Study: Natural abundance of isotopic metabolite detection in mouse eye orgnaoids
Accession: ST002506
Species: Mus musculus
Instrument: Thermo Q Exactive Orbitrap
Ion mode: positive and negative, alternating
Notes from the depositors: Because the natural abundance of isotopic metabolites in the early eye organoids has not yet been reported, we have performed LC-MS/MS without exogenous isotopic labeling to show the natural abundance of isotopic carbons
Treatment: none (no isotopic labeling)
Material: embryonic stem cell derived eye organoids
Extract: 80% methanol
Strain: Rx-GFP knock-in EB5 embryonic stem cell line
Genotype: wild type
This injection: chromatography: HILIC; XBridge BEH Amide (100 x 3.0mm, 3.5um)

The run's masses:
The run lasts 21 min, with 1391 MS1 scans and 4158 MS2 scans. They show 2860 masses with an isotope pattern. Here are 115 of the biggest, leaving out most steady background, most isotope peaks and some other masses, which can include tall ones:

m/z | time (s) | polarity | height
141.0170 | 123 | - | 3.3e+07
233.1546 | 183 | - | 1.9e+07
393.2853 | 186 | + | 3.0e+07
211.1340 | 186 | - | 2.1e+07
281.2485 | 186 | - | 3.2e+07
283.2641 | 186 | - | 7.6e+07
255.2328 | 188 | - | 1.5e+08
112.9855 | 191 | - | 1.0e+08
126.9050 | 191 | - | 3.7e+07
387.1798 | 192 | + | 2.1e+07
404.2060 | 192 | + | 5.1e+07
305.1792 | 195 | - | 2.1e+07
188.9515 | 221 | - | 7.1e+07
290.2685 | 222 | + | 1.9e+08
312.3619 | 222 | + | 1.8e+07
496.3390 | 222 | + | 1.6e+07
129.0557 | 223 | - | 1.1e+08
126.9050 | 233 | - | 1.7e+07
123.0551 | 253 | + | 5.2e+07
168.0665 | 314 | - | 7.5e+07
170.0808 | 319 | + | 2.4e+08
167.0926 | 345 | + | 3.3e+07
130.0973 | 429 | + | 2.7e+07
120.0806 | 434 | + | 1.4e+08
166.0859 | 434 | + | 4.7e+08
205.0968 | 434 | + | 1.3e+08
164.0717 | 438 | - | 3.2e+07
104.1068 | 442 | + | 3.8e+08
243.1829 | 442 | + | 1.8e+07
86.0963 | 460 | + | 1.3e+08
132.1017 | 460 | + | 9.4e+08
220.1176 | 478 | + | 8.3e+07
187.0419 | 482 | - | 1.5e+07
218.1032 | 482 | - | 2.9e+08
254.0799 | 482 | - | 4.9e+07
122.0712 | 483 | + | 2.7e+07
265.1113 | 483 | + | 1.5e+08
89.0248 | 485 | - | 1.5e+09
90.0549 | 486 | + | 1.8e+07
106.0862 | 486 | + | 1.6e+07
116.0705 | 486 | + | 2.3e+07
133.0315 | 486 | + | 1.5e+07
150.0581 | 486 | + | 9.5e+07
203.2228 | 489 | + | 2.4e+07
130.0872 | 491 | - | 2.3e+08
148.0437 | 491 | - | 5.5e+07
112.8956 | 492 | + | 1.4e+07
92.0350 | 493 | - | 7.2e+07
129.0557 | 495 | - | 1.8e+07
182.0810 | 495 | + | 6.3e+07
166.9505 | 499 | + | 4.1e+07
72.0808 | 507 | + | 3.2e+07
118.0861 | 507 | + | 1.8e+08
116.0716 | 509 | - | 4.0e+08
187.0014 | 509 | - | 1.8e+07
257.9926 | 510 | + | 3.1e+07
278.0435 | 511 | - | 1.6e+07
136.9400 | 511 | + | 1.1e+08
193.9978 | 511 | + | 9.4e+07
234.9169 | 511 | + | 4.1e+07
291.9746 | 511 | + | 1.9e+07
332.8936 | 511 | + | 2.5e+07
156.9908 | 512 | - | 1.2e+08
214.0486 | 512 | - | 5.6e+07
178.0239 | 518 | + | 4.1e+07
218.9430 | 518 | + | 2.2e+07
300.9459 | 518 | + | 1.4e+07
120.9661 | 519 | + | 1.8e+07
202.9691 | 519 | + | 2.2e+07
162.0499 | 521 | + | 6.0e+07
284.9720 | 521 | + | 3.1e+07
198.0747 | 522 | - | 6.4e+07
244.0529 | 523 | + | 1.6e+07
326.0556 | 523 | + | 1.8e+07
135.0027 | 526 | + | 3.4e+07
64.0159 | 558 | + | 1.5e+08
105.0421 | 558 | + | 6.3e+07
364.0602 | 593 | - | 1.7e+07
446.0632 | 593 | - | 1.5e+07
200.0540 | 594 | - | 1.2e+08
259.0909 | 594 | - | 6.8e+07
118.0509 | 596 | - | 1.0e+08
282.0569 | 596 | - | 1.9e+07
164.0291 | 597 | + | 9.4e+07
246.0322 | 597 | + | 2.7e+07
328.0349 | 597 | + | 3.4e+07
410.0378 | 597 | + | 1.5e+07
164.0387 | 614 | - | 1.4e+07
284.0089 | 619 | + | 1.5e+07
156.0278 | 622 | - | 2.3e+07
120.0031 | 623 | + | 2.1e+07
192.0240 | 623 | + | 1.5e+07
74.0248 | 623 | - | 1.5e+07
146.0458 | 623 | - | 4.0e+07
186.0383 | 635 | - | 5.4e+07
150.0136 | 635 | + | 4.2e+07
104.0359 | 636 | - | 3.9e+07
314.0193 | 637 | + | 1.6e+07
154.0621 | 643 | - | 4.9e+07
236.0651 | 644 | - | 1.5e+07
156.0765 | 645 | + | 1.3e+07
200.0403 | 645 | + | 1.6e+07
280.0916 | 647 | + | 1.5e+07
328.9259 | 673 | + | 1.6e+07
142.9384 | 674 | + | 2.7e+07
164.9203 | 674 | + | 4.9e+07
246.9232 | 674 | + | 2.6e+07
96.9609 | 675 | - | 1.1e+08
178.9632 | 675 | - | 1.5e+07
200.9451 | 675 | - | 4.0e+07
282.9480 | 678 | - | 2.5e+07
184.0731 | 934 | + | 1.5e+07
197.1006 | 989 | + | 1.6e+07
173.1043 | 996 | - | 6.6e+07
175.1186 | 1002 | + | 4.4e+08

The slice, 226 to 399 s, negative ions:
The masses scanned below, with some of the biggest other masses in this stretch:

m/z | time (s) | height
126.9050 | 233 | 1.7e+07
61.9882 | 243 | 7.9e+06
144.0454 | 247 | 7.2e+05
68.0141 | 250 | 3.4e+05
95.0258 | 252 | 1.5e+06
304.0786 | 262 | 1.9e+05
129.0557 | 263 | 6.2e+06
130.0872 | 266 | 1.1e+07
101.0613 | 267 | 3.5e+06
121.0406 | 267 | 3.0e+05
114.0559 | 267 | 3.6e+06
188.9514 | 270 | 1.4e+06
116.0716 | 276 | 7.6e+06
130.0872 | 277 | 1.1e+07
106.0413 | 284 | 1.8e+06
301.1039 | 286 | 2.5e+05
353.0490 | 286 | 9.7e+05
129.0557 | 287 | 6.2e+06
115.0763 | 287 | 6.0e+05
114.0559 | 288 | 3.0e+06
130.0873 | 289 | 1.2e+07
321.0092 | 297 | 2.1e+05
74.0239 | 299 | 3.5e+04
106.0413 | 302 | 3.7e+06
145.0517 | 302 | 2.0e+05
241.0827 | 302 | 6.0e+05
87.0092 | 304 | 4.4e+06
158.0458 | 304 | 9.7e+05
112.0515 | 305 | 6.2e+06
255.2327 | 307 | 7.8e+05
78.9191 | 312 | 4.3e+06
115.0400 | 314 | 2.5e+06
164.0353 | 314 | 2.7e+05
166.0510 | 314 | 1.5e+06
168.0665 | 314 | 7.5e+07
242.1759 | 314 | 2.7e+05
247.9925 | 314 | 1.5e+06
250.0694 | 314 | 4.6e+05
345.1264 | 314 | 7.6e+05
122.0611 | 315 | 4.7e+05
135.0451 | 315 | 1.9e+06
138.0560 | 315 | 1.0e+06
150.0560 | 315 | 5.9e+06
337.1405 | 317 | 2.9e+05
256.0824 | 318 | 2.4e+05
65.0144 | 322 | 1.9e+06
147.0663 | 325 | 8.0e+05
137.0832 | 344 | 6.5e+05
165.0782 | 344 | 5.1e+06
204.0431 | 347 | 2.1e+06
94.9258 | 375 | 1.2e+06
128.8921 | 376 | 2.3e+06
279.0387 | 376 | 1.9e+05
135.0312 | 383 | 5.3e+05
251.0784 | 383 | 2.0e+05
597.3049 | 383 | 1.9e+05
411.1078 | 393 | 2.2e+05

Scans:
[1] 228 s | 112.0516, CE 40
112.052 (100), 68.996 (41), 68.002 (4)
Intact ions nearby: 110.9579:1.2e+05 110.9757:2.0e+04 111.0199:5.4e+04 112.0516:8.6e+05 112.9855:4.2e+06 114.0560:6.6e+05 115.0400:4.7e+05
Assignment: Ion formula probably C4H6N3O-. This scan alone may not settle the call.

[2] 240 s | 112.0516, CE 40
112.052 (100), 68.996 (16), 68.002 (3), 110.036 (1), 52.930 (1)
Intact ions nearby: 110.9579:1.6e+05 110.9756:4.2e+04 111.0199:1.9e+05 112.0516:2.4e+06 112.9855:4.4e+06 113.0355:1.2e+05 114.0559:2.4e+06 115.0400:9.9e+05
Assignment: Ion formula probably C4H6N3O-.

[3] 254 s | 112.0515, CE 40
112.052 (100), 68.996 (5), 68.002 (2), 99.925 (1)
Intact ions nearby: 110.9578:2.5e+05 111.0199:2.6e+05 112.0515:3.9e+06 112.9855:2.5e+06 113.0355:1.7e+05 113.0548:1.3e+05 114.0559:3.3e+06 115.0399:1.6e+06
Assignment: Ion formula probably C4H6N3O-.

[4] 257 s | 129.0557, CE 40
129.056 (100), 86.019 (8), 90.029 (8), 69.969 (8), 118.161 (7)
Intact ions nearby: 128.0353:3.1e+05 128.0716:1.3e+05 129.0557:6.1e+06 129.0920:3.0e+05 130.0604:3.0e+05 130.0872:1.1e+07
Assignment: The ion is C6H9O3-.

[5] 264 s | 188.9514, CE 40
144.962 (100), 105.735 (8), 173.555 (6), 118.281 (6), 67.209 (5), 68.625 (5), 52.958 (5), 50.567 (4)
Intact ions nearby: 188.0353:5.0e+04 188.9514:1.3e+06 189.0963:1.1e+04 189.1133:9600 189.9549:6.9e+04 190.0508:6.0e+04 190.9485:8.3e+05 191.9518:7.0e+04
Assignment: Losses from the precursor: CO2 to 144.962. Ion C7H3Cl2O2-, likely [M-H]- of C7H4Cl2O2; structure open. This scan alone may not settle the call.
Chance of each structure for C7H4Cl2O2 [M-H]-: 0.36 2,4-Dichlorobenzoic acid, O=C(O)c1ccc(Cl)cc1Cl | 0.12 2,5-dichlorobenzoic acid, O=C(O)c1cc(Cl)ccc1Cl | 0.11 3,4-dichlorobenzoic acid, O=C(O)c1ccc(Cl)c(Cl)c1 | 0.41 not listed

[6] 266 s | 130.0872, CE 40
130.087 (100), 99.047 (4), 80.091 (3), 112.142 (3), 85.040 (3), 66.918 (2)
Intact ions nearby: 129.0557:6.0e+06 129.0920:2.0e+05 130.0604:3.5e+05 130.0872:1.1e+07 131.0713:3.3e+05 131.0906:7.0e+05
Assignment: The ion is C6H12NO2-.

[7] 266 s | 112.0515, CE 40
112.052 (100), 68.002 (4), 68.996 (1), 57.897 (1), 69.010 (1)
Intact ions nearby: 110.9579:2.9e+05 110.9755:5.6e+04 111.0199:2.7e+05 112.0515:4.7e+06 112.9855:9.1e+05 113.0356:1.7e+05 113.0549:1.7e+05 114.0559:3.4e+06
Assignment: The ion is C4H6N3O-.

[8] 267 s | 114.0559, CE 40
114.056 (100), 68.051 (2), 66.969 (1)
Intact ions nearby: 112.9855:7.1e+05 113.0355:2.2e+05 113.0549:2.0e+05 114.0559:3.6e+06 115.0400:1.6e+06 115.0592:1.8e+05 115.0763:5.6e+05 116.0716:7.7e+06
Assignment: Losses from the precursor: CH2O2 to 68.051. The ion is C5H8NO2-. This scan alone may not settle the call.

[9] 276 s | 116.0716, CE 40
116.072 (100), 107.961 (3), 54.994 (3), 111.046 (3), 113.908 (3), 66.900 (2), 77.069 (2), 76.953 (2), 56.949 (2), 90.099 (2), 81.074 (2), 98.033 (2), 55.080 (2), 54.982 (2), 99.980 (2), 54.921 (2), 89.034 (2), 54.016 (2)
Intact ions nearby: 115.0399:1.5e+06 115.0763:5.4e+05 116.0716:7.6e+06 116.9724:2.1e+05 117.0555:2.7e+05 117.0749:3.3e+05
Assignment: Ion formula probably C5H10NO2-.

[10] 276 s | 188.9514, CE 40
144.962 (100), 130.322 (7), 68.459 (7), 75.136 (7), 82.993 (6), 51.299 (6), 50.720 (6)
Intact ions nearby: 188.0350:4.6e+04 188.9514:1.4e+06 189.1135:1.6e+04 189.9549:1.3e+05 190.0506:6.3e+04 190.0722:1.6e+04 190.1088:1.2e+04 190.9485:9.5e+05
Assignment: Losses from the precursor: CO2 to 144.962. Ion C7H3Cl2O2-, likely [M-H]- of C7H4Cl2O2; structure open. This scan alone may not settle the call.
Chance of each structure for C7H4Cl2O2 [M-H]-: 0.36 2,4-Dichlorobenzoic acid, O=C(O)c1ccc(Cl)cc1Cl | 0.12 2,5-dichlorobenzoic acid, O=C(O)c1cc(Cl)ccc1Cl | 0.11 3,4-dichlorobenzoic acid, O=C(O)c1ccc(Cl)c(Cl)c1 | 0.41 not listed

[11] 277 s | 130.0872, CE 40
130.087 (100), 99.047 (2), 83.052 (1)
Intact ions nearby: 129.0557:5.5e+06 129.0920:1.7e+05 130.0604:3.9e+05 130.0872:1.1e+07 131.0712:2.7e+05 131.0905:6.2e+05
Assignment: Ion formula probably C6H12NO2-.

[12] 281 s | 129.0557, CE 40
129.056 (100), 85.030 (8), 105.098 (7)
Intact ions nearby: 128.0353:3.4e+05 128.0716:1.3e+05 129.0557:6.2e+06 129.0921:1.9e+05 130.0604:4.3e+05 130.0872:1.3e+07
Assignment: The ion is C6H9O3-. This scan alone may not settle the call.

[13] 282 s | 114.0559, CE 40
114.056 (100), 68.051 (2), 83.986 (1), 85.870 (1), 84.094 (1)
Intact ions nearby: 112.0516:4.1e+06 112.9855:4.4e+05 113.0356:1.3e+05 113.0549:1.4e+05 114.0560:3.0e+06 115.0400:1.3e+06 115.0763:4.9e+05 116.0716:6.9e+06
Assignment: Losses from the precursor: CH2O2 to 68.051. The ion is C5H8NO2-.

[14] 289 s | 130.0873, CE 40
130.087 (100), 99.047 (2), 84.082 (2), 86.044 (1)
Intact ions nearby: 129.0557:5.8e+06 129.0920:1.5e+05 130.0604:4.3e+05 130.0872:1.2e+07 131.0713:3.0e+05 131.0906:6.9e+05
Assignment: Losses from the precursor: CH2O2 to 84.082. The ion is C6H12NO2-.

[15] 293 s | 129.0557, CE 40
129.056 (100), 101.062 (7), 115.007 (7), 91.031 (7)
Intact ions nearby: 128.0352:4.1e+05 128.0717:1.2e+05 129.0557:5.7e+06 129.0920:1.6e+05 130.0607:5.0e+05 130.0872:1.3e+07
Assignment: The ion is C6H9O3-.

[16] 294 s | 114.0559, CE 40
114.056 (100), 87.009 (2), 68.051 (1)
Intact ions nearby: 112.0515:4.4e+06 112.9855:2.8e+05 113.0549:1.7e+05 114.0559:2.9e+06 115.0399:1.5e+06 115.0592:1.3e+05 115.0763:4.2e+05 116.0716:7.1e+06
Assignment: Losses from the precursor: CH2O2 to 68.051. The ion is C5H8NO2-.

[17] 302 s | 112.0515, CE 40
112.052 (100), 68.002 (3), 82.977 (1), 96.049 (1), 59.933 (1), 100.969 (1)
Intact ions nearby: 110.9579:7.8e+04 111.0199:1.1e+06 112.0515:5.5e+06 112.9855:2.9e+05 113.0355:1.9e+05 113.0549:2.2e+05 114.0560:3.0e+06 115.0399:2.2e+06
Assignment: The ion is C4H6N3O-.

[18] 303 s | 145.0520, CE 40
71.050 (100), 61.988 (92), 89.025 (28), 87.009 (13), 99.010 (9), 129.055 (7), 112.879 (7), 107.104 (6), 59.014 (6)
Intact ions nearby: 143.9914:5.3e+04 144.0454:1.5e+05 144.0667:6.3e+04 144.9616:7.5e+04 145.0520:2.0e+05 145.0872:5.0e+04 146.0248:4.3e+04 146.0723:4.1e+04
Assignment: Low-mass fragments fit 87.009 C3H3O3-, 71.050 C4H7O-, 59.014 C2H3O2-. No confident formula. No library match. The spectrum may be mixed.

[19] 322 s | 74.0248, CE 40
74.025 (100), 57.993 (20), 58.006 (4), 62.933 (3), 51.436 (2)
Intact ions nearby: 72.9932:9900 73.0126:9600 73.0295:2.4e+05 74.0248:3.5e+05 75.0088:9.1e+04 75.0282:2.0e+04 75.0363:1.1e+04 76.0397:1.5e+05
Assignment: [M-H]- of C2H5NO2; best candidate, uncertain: Acetohydroxamic acid, CC(=O)NO. Class: Carboxylic acids and derivatives.
Chance of each structure for C2H5NO2 [M-H]-: 0.60 Acetohydroxamic acid, CC(=O)NO | 0.40 not listed

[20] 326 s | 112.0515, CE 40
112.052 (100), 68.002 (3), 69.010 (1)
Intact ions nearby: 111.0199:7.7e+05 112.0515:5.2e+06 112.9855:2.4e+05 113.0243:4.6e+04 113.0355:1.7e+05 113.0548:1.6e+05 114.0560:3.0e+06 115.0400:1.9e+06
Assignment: The ion is C4H6N3O-.

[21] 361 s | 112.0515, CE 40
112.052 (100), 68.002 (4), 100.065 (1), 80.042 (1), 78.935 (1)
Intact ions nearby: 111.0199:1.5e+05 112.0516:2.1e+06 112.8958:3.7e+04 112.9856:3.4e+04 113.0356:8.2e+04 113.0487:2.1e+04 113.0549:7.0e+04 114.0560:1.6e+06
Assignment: The ion is C4H6N3O-.

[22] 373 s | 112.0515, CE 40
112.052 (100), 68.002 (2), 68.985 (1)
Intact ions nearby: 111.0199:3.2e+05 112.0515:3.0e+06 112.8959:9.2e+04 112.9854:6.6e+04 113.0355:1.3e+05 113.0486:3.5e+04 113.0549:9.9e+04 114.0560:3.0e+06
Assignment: The ion is C4H6N3O-. This scan alone may not settle the call.

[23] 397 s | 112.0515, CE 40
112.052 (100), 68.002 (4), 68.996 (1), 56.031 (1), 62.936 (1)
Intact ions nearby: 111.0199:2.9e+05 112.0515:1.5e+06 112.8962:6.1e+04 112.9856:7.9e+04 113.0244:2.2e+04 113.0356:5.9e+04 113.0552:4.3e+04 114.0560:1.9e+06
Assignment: The ion is C4H6N3O-.

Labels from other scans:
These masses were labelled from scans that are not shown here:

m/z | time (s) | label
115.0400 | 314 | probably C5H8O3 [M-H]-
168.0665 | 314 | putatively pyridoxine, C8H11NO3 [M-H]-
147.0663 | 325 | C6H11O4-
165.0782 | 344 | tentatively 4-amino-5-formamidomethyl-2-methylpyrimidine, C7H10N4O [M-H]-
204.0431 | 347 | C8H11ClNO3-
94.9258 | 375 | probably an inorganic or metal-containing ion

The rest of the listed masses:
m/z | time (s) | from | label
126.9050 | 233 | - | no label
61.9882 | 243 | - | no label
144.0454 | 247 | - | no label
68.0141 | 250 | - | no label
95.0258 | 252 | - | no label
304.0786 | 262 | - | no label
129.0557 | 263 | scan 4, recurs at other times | probably C6H9O3- (perhaps background, or a peak's tail)
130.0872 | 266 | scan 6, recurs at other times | probably C6H12NO2- (perhaps background, or a peak's tail)
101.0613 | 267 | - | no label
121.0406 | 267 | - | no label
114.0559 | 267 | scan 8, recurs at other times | probably C5H8NO2- (perhaps background, or a peak's tail)
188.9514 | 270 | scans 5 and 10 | probably C7H4Cl2O2 [M-H]-
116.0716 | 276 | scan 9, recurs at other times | tentatively C5H10NO2- (perhaps background, or a peak's tail)
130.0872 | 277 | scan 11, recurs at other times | tentatively C6H12NO2- (perhaps background, or a peak's tail)
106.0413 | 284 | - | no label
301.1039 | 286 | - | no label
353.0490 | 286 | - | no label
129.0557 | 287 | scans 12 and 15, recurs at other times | probably C6H9O3- (perhaps background, or a peak's tail)
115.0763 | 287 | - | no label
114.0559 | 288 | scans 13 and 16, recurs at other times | probably C5H8NO2- (perhaps background, or a peak's tail)
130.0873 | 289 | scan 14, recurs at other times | probably C6H12NO2- (perhaps background, or a peak's tail)
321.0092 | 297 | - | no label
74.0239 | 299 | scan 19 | tentatively Acetohydroxamic acid, C2H5NO2 [M-H]-
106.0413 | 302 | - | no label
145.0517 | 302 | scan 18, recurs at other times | no label (perhaps background, or a peak's tail)
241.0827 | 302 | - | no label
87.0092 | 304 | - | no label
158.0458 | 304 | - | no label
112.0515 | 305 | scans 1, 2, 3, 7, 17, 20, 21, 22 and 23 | tentatively C4H6N3O-
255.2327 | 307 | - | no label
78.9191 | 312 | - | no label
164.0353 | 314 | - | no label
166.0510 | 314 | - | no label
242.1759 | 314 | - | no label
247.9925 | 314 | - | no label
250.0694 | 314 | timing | probably [M-H+CH3COONa]- of the molecule that gives 168.0665 (putatively pyridoxine)
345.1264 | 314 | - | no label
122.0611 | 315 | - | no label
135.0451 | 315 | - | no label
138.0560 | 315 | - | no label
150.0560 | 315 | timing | probably [M-H-H2O]- of the molecule that gives 168.0665 (putatively pyridoxine)
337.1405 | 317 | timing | probably [2M-H]- of the molecule that gives 168.0665 (putatively pyridoxine)
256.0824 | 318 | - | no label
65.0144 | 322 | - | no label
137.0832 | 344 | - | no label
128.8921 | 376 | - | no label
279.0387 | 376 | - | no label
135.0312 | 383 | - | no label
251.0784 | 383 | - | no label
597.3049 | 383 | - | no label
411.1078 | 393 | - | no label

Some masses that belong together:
- At 314 s, 4 masses probably come from one molecule, putatively pyridoxine (C8H11NO3): 168.0665 [M-H]-, 250.0694 [M-H+CH3COONa]-, 150.0560 [M-H-H2O]- and 337.1405 [2M-H]-.